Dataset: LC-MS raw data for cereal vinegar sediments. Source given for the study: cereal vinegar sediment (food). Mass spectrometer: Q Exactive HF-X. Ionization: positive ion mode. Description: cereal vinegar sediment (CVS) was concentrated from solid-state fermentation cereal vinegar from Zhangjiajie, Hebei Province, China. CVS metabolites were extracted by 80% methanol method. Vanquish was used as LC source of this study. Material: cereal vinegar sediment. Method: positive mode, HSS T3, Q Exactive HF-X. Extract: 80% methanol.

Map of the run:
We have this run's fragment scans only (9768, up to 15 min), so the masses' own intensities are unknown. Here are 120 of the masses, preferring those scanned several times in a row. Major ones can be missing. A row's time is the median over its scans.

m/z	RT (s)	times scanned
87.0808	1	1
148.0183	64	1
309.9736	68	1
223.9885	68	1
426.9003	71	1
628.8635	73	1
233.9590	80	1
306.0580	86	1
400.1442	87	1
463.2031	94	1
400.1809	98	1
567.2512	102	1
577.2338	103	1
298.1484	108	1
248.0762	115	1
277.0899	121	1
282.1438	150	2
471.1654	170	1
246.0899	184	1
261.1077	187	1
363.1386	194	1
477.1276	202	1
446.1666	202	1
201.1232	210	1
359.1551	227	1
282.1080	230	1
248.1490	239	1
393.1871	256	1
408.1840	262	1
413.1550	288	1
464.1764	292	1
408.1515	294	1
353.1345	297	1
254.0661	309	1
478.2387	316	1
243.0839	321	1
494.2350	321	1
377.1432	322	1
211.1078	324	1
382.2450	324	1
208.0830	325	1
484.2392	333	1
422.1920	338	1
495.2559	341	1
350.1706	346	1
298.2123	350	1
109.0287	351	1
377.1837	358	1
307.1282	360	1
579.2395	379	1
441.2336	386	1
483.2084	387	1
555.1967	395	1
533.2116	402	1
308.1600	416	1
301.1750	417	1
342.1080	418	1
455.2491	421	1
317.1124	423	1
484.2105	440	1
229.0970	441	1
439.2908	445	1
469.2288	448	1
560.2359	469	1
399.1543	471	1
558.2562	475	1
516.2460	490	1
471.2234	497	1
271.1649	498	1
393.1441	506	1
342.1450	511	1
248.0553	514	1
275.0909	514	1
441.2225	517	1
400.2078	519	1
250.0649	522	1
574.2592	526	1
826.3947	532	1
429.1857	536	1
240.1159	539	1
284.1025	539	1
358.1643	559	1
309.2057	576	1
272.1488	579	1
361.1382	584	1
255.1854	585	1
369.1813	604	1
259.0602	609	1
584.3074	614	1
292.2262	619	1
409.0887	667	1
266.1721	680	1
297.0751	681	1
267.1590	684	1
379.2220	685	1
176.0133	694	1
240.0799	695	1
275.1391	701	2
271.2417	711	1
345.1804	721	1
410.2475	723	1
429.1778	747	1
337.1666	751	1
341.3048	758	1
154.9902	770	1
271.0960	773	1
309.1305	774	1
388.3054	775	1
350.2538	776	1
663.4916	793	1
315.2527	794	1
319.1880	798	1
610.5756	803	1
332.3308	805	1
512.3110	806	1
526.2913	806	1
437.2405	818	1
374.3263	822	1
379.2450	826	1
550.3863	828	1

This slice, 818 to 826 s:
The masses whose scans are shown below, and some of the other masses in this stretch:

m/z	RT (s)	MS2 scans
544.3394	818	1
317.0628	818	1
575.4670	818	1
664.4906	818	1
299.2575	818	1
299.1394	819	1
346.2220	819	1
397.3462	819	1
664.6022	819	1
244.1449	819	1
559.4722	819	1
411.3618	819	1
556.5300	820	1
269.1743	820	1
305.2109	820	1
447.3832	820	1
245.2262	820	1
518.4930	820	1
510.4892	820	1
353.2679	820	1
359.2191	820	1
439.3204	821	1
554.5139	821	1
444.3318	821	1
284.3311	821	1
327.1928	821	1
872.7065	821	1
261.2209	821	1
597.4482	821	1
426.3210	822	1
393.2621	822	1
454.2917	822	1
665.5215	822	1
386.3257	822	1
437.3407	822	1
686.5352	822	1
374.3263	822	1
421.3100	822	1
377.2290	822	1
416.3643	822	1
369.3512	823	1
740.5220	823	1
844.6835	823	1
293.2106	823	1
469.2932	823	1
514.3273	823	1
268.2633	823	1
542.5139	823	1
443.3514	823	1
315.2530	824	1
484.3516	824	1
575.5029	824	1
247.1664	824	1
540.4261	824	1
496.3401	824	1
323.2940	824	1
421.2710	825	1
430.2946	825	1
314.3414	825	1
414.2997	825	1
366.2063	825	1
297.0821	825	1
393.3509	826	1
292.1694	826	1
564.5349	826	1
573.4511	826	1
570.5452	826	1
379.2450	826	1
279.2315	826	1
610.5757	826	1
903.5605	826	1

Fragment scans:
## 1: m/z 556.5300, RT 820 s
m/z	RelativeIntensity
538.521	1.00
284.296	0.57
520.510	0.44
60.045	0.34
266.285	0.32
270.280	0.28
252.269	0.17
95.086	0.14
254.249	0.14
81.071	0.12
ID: Likely the lipid Cer 34:0;O3 (C34H69NO4, [M+H]+). (p = 0.89).
Peaks: 60.045 C2H6NO+; 81.071 C6H9+; 95.086 C7H11+; 252.269 C17H34N+; 254.249 C16H32NO+; 266.285 C18H36N+; 270.280 C17H36NO+; 284.296 C18H38NO+; 520.510 C34H66NO2+; 538.521 C34H68NO3+

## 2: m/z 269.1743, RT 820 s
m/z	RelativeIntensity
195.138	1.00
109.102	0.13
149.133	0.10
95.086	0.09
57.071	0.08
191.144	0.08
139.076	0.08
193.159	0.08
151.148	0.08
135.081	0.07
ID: Ion C15H25O4+, likely [M+H]+ of C15H24O4; structure open. (p = 0.89).
Peaks: 57.071 C4H9+; 95.086 C7H11+; 109.102 C8H13+; 135.081 C9H11O+; 139.076 C8H11O2+; 149.133 C11H17+; 151.148 C11H19+; 191.144 C13H19O+; 193.159 C13H21O+; 195.138 C12H19O2+

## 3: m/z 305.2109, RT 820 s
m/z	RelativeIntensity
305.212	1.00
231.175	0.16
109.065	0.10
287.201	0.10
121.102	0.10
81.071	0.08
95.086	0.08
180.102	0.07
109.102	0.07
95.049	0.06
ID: The ion is C19H29O3+. (p = 0.99).
Peaks: 81.071 C6H9+; 95.049 C6H7O+; 95.086 C7H11+; 109.065 C7H9O+; 109.102 C8H13+; 121.102 C9H13+; 231.175 C16H23O+; 287.201 C19H27O2+; 305.212 C19H29O3+ precursor

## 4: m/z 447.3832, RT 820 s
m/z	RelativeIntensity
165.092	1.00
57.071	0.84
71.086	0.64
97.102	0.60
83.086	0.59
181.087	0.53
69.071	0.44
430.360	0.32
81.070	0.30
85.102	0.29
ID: The ion is C29H51O3+. (p = 1.00).
Peaks: 57.071 C4H9+; 69.071 C5H9+; 71.086 C5H11+; 81.070 C6H9+; 83.086 C6H11+; 85.102 C6H13+; 97.102 C7H13+; 165.092 C10H13O2+; 181.087 C10H13O3+

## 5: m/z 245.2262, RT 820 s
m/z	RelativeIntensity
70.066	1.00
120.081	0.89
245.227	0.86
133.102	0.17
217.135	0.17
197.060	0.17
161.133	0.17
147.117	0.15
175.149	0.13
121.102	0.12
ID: Low-mass fragments fit 161.133 C12H17+, 147.117 C11H15+, 133.102 C10H13+, 121.102 C9H13+.

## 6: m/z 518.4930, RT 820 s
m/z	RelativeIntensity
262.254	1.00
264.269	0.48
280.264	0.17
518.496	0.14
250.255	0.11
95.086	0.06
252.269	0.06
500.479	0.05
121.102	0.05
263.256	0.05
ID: The ion is C34H64NO2+. (p = 1.00).
Peaks: 95.086 C7H11+; 121.102 C9H13+; 250.255 C17H32N+; 252.269 C17H34N+; 262.254 C18H32N+; 264.269 C18H34N+; 280.264 C18H34NO+; 518.496 C34H64NO2+ precursor

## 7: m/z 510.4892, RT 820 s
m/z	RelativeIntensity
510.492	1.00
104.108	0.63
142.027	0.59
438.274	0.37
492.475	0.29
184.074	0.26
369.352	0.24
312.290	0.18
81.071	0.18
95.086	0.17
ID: Low-mass fragments fit 104.108 C5H14NO+, 95.086 C7H11+, 81.071 C6H9+.

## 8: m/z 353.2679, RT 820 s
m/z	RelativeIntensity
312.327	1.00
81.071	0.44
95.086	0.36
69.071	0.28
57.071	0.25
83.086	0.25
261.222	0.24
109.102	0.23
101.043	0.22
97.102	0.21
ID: The ion is C21H37O4+. (p = 0.96).
Peaks: 57.071 C4H9+; 69.071 C5H9+; 81.071 C6H9+; 83.086 C6H11+; 95.086 C7H11+; 97.102 C7H13+; 109.102 C8H13+; 261.222 C18H29O+

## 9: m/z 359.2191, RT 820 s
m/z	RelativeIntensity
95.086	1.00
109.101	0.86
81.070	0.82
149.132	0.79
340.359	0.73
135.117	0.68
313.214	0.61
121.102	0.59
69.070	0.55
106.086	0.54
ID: Tentative composition C20H32NaO4+. This ion alone may not settle the call. (p = 0.73).
Peaks: 69.070 C5H9+; 81.070 C6H9+; 95.086 C7H11+; 109.101 C8H13+; 121.102 C9H13+; 135.117 C10H15+; 149.132 C11H17+

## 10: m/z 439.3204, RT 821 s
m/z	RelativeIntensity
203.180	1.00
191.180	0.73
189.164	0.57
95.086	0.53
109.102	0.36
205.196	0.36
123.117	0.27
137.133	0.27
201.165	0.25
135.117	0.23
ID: The ion is C29H43O3+. (p = 0.99).
Peaks: 95.086 C7H11+; 109.102 C8H13+; 123.117 C9H15+; 135.117 C10H15+; 137.133 C10H17+; 189.164 C14H21+; 191.180 C14H23+; 201.165 C15H21+; 203.180 C15H23+; 205.196 C15H25+

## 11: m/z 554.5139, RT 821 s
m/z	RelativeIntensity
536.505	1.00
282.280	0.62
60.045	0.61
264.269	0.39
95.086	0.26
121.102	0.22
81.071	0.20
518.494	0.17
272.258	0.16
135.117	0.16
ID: Ion C34H68NO4+, likely [M+H]+ of C34H67NO4; structure open. (p = 0.98).
Peaks: 60.045 C2H6NO+; 81.071 C6H9+; 95.086 C7H11+; 121.102 C9H13+; 135.117 C10H15+; 264.269 C18H34N+; 282.280 C18H36NO+; 518.494 C34H64NO2+; 536.505 C34H66NO3+

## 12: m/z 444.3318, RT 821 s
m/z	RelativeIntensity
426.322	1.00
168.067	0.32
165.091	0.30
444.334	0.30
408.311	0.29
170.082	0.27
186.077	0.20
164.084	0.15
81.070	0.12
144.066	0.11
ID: Tentative composition C24H46NO6+. (p = 0.58).
Peaks: 81.070 C6H9+; 144.066 C6H10NO3+; 164.084 C10H12O2+•; 165.091 C10H13O2+; 168.067 C8H10NO3+; 170.082 C8H12NO3+; 186.077 C8H12NO4+; 444.334 C24H46NO6+ precursor

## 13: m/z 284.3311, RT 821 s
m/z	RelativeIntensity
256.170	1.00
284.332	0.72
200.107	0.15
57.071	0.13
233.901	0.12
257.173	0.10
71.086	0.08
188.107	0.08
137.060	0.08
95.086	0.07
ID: Unknown.

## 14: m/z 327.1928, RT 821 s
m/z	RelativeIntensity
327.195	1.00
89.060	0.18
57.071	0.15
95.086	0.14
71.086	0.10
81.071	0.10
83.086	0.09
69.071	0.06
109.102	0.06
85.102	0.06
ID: The ion is C19H28NaO3+. This ion alone may not settle the call. (p = 0.97).
Peaks: 57.071 C4H9+; 69.071 C5H9+; 71.086 C5H11+; 81.071 C6H9+; 83.086 C6H11+; 85.102 C6H13+; 95.086 C7H11+; 109.102 C8H13+; 327.195 C19H28NaO3+ precursor

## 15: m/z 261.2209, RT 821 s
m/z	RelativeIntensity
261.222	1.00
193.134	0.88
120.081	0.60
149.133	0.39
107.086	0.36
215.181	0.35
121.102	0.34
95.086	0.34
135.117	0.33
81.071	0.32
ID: Neutral losses: C2H6O to 215.181. Low-mass fragments fit 135.117 C10H15+, 121.102 C9H13+, 107.086 C8H11+, 95.086 C7H11+.

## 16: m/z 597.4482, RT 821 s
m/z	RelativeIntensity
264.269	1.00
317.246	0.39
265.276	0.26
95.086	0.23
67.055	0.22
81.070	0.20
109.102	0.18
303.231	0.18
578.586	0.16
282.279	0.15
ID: Tentative composition C36H62NaO5+. This ion alone may not settle the call.

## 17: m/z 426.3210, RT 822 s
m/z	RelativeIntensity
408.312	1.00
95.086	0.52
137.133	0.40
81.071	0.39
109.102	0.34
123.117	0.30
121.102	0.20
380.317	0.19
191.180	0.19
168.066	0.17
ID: The ion is C24H44NO5+. (p = 0.97).
Peaks: 81.071 C6H9+; 95.086 C7H11+; 109.102 C8H13+; 121.102 C9H13+; 123.117 C9H15+; 137.133 C10H17+; 168.066 C8H10NO3+; 191.180 C14H23+; 380.317 C23H42NO3+; 408.312 C24H42NO4+

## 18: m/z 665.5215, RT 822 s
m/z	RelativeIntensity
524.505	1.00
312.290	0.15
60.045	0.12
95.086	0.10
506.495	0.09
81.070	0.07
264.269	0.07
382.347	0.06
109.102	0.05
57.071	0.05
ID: Ion C35H74N2O7P+, likely [M+H]+ of C35H73N2O7P; structure open. (p = 0.93).
Peaks: 57.071 C4H9+; 60.045 C2H6NO+; 81.070 C6H9+; 95.086 C7H11+; 109.102 C8H13+; 264.269 C18H34N+; 506.495 C33H64NO2+; 524.505 C33H66NO3+

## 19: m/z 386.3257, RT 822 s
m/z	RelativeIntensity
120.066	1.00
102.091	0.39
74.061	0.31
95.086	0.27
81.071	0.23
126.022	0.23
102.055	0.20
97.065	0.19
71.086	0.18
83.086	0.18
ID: The ion is C22H44NO4+. (p = 0.99).
Peaks: 71.086 C5H11+; 74.061 C3H8NO+; 81.071 C6H9+; 83.086 C6H11+; 95.086 C7H11+; 97.065 C6H9O+; 102.055 C4H8NO2+; 102.091 C5H12NO+; 120.066 C4H10NO3+

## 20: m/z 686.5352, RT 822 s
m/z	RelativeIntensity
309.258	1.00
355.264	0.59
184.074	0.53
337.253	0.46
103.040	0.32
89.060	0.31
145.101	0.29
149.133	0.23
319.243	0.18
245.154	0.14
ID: Low-mass fragments fit 149.133 C11H17+, 145.101 C11H13+, 103.040 C4H7O3+, 89.060 C4H9O2+.

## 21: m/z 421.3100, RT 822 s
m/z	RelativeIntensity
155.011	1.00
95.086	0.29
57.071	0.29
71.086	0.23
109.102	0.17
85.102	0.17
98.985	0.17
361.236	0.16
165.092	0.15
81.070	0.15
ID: The ion is C29H41O2+. This ion alone may not settle the call. (p = 0.95).
Peaks: 57.071 C4H9+; 71.086 C5H11+; 81.070 C6H9+; 85.102 C6H13+; 95.086 C7H11+; 109.102 C8H13+; 165.092 C10H13O2+

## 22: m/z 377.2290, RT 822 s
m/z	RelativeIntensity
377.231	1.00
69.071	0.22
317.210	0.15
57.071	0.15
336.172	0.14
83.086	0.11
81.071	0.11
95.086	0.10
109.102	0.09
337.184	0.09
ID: Neutral losses: C2H4O2 to 317.210. Low-mass fragments fit 109.102 C8H13+, 95.086 C7H11+, 83.086 C6H11+, 81.071 C6H9+, 69.071 C5H9+, 57.071 C4H9+.

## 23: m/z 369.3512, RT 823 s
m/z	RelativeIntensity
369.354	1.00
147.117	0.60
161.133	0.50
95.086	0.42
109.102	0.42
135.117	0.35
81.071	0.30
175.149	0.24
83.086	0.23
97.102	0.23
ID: The ion is C27H45+. (p = 1.00). Class: Steroids and steroid derivatives. May be an in-source fragment.
Peaks: 81.071 C6H9+; 83.086 C6H11+; 95.086 C7H11+; 97.102 C7H13+; 109.102 C8H13+; 135.117 C10H15+; 147.117 C11H15+; 161.133 C12H17+; 175.149 C13H19+; 369.354 C27H45+ precursor

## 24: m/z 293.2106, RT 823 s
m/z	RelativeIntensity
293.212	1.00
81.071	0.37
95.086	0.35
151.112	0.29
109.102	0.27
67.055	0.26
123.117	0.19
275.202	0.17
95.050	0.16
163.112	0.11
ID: The ion is C18H29O3+. (p = 1.00).
Peaks: 67.055 C5H7+; 81.071 C6H9+; 95.050 C6H7O+; 95.086 C7H11+; 109.102 C8H13+; 123.117 C9H15+; 151.112 C10H15O+; 163.112 C11H15O+; 275.202 C18H27O2+; 293.212 C18H29O3+ precursor

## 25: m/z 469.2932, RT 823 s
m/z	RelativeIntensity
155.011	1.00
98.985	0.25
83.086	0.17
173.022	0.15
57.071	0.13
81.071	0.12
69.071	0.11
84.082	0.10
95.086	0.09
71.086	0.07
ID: Likely the lipid LPG O-16:1 (C22H45O8P, [M+H]+). (p = 0.89).
Peaks: 57.071 C4H9+; 69.071 C5H9+; 71.086 C5H11+; 81.071 C6H9+; 83.086 C6H11+; 95.086 C7H11+; 98.985 H4O4P+; 155.011 C3H8O5P+; 173.022 C3H10O6P+

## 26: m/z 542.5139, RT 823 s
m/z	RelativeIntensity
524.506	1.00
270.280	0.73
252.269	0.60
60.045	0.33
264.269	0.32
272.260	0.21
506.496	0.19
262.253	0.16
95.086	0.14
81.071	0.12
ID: Ion C33H68NO4+, likely [M+H]+ of C33H67NO4; structure open. (p = 0.94).
Peaks: 60.045 C2H6NO+; 81.071 C6H9+; 95.086 C7H11+; 252.269 C17H34N+; 262.253 C18H32N+; 264.269 C18H34N+; 270.280 C17H36NO+; 272.260 C16H34NO2+; 506.496 C33H64NO2+; 524.506 C33H66NO3+

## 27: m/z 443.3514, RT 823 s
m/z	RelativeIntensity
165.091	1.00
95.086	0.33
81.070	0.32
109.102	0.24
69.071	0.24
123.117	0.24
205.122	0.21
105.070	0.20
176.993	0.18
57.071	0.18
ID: The ion is C29H47O3+. (p = 1.00).
Possible structures (probability): 13'-carboxy-alpha-tocopherol, Cc1c(C)c2c(c(C)c1O)CCC(C)(CCCC(C)CCCC(C)CCCC(C)C(=O)O)O2 as [M+H-H2O]+: 17%; CC(C)=CCCC(C)=CCCC(C)=CCCC(C)(O)CCc1c(C)c(O)c(C)c(C)c1O as [M+H]+: 6%; CC(C=O)=CCCC(C)CCCC(C)CCCC1(C)CCc2c(C)c(O)c(C)c(C)c2O1 as [M+H]+ (in silico): 4%; other: 73%
Peaks: 57.071 C4H9+; 69.071 C5H9+; 81.070 C6H9+; 95.086 C7H11+; 105.070 C8H9+; 109.102 C8H13+; 123.117 C9H15+; 165.091 C10H13O2+

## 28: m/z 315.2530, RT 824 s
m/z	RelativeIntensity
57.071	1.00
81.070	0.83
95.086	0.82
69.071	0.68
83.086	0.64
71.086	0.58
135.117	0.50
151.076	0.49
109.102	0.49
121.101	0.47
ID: A weak lead: MG 15:1, C18H34O4, [M+H]+. (p = 0.50).
Peaks: 57.071 C4H9+; 69.071 C5H9+; 71.086 C5H11+; 81.070 C6H9+; 83.086 C6H11+; 95.086 C7H11+; 109.102 C8H13+; 121.101 C9H13+; 135.117 C10H15+; 151.076 C9H11O2+

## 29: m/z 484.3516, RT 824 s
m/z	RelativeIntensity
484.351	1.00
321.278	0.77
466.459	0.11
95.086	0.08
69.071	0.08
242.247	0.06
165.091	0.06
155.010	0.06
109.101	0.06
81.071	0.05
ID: Low-mass fragments fit 109.101 C8H13+, 95.086 C7H11+, 81.071 C6H9+, 69.071 C5H9+.

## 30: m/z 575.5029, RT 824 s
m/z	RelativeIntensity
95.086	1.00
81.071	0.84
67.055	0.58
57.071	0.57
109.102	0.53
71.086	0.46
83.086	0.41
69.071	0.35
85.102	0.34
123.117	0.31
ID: Ion C37H67O4+, likely [M+H-H2O]+ of C37H68O5; structure open. (p = 0.95).
Peaks: 57.071 C4H9+; 67.055 C5H7+; 69.071 C5H9+; 71.086 C5H11+; 81.071 C6H9+; 83.086 C6H11+; 85.102 C6H13+; 95.086 C7H11+; 109.102 C8H13+; 123.117 C9H15+

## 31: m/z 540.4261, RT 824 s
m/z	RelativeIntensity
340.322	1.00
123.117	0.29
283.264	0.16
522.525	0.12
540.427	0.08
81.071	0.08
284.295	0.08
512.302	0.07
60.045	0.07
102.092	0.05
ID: Ion C31H58NO6+, likely [M+H]+ of C31H57NO6; structure open. (p = 0.91).
Possible structures for C31H57NO6 [M+H]+ (probability): CCCCCCCCCCCCCCCC(=O)OCCN1C(C)(C)CC(OC(=O)CCC(=O)O)CC1(C)C (in silico): 23%; other: 77%
Peaks: 60.045 C2H6NO+; 81.071 C6H9+; 102.092 C5H12NO+; 123.117 C9H15+; 283.264 C18H35O2+; 340.322 C21H42NO2+; 540.427 C31H58NO6+ precursor

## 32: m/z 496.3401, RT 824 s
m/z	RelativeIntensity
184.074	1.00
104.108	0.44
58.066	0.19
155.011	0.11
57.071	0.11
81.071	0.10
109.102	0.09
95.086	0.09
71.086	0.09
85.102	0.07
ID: LPC 16:0, C24H50NO7P, [M+H]+; lysophosphatidylcholine by its class-specific fragments. The spectrum gives chain length, not branching or attachment site.
Peaks: 57.071 C4H9+; 58.066 C3H8N+; 71.086 C5H11+; 81.071 C6H9+; 85.102 C6H13+; 95.086 C7H11+; 104.108 C5H14NO+; 109.102 C8H13+; 155.011 C3H8O5P+; 184.074 C5H15NO4P+

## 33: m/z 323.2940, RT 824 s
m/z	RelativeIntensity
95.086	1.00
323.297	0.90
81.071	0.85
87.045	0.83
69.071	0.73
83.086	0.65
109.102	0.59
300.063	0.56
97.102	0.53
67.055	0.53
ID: The ion is C21H39O2+. (p = 1.00).
Peaks: 67.055 C5H7+; 69.071 C5H9+; 81.071 C6H9+; 83.086 C6H11+; 87.045 C4H7O2+; 95.086 C7H11+; 97.102 C7H13+; 109.102 C8H13+; 323.297 C21H39O2+ precursor

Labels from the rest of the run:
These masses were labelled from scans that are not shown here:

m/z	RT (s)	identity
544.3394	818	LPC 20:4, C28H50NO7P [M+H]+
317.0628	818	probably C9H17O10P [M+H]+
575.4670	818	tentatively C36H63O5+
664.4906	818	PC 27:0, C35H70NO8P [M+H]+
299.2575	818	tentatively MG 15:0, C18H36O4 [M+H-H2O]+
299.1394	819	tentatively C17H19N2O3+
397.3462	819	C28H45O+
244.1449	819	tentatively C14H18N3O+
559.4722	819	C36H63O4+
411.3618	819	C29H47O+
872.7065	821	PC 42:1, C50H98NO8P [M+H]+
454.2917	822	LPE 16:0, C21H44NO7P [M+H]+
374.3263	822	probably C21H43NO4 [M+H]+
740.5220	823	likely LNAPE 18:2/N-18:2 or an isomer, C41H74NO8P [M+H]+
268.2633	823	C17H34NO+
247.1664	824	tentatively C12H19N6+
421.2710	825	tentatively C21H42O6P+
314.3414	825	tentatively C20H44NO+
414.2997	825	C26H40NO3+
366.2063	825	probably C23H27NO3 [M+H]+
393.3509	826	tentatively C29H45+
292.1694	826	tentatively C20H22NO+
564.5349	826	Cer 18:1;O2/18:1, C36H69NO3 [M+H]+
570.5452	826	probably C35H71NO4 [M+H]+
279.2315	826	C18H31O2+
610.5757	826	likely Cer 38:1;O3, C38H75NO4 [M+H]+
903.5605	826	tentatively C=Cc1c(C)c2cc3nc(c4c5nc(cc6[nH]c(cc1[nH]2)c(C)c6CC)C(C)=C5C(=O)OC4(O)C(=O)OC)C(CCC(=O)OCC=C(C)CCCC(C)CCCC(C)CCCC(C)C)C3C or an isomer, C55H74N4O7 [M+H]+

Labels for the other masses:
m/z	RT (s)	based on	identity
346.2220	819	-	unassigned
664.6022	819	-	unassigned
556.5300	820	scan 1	likely Cer 34:0;O3, C34H69NO4 [M+H]+
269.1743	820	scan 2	probably C15H24O4 [M+H]+
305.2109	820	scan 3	C19H29O3+
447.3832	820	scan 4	C29H51O3+
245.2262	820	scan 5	unassigned
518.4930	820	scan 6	C34H64NO2+
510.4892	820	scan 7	unassigned
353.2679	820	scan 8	C21H37O4+
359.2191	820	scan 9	tentatively C20H32NaO4+
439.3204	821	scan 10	C29H43O3+
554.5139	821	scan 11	probably C34H67NO4 [M+H]+
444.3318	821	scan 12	tentatively C24H46NO6+
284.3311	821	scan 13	unassigned
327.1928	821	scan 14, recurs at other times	probably C19H28NaO3+ (perhaps background, or a peak's tail)
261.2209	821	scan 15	unassigned
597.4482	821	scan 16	tentatively C36H62NaO5+
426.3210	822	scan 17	C24H44NO5+
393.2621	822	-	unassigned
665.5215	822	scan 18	probably C35H73N2O7P [M+H]+
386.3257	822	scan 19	C22H44NO4+
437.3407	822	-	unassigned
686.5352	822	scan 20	unassigned
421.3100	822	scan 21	probably C29H41O2+
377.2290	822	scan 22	unassigned
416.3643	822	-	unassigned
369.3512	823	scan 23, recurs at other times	C27H45+ (perhaps background, or a peak's tail)
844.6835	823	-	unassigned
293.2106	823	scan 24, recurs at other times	C18H29O3+ (perhaps background, or a peak's tail)
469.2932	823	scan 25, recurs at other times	likely LPG O-16:1, C22H45O8P [M+H]+ (perhaps background, or a peak's tail)
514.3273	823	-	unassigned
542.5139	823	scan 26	probably C33H67NO4 [M+H]+
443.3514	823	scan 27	C29H47O3+
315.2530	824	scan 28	tentatively MG 15:1, C18H34O4 [M+H]+
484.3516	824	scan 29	unassigned
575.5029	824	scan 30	probably C37H68O5 [M+H-H2O]+
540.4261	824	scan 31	probably C31H57NO6 [M+H]+
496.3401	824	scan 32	LPC 16:0, C24H50NO7P [M+H]+
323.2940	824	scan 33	C21H39O2+
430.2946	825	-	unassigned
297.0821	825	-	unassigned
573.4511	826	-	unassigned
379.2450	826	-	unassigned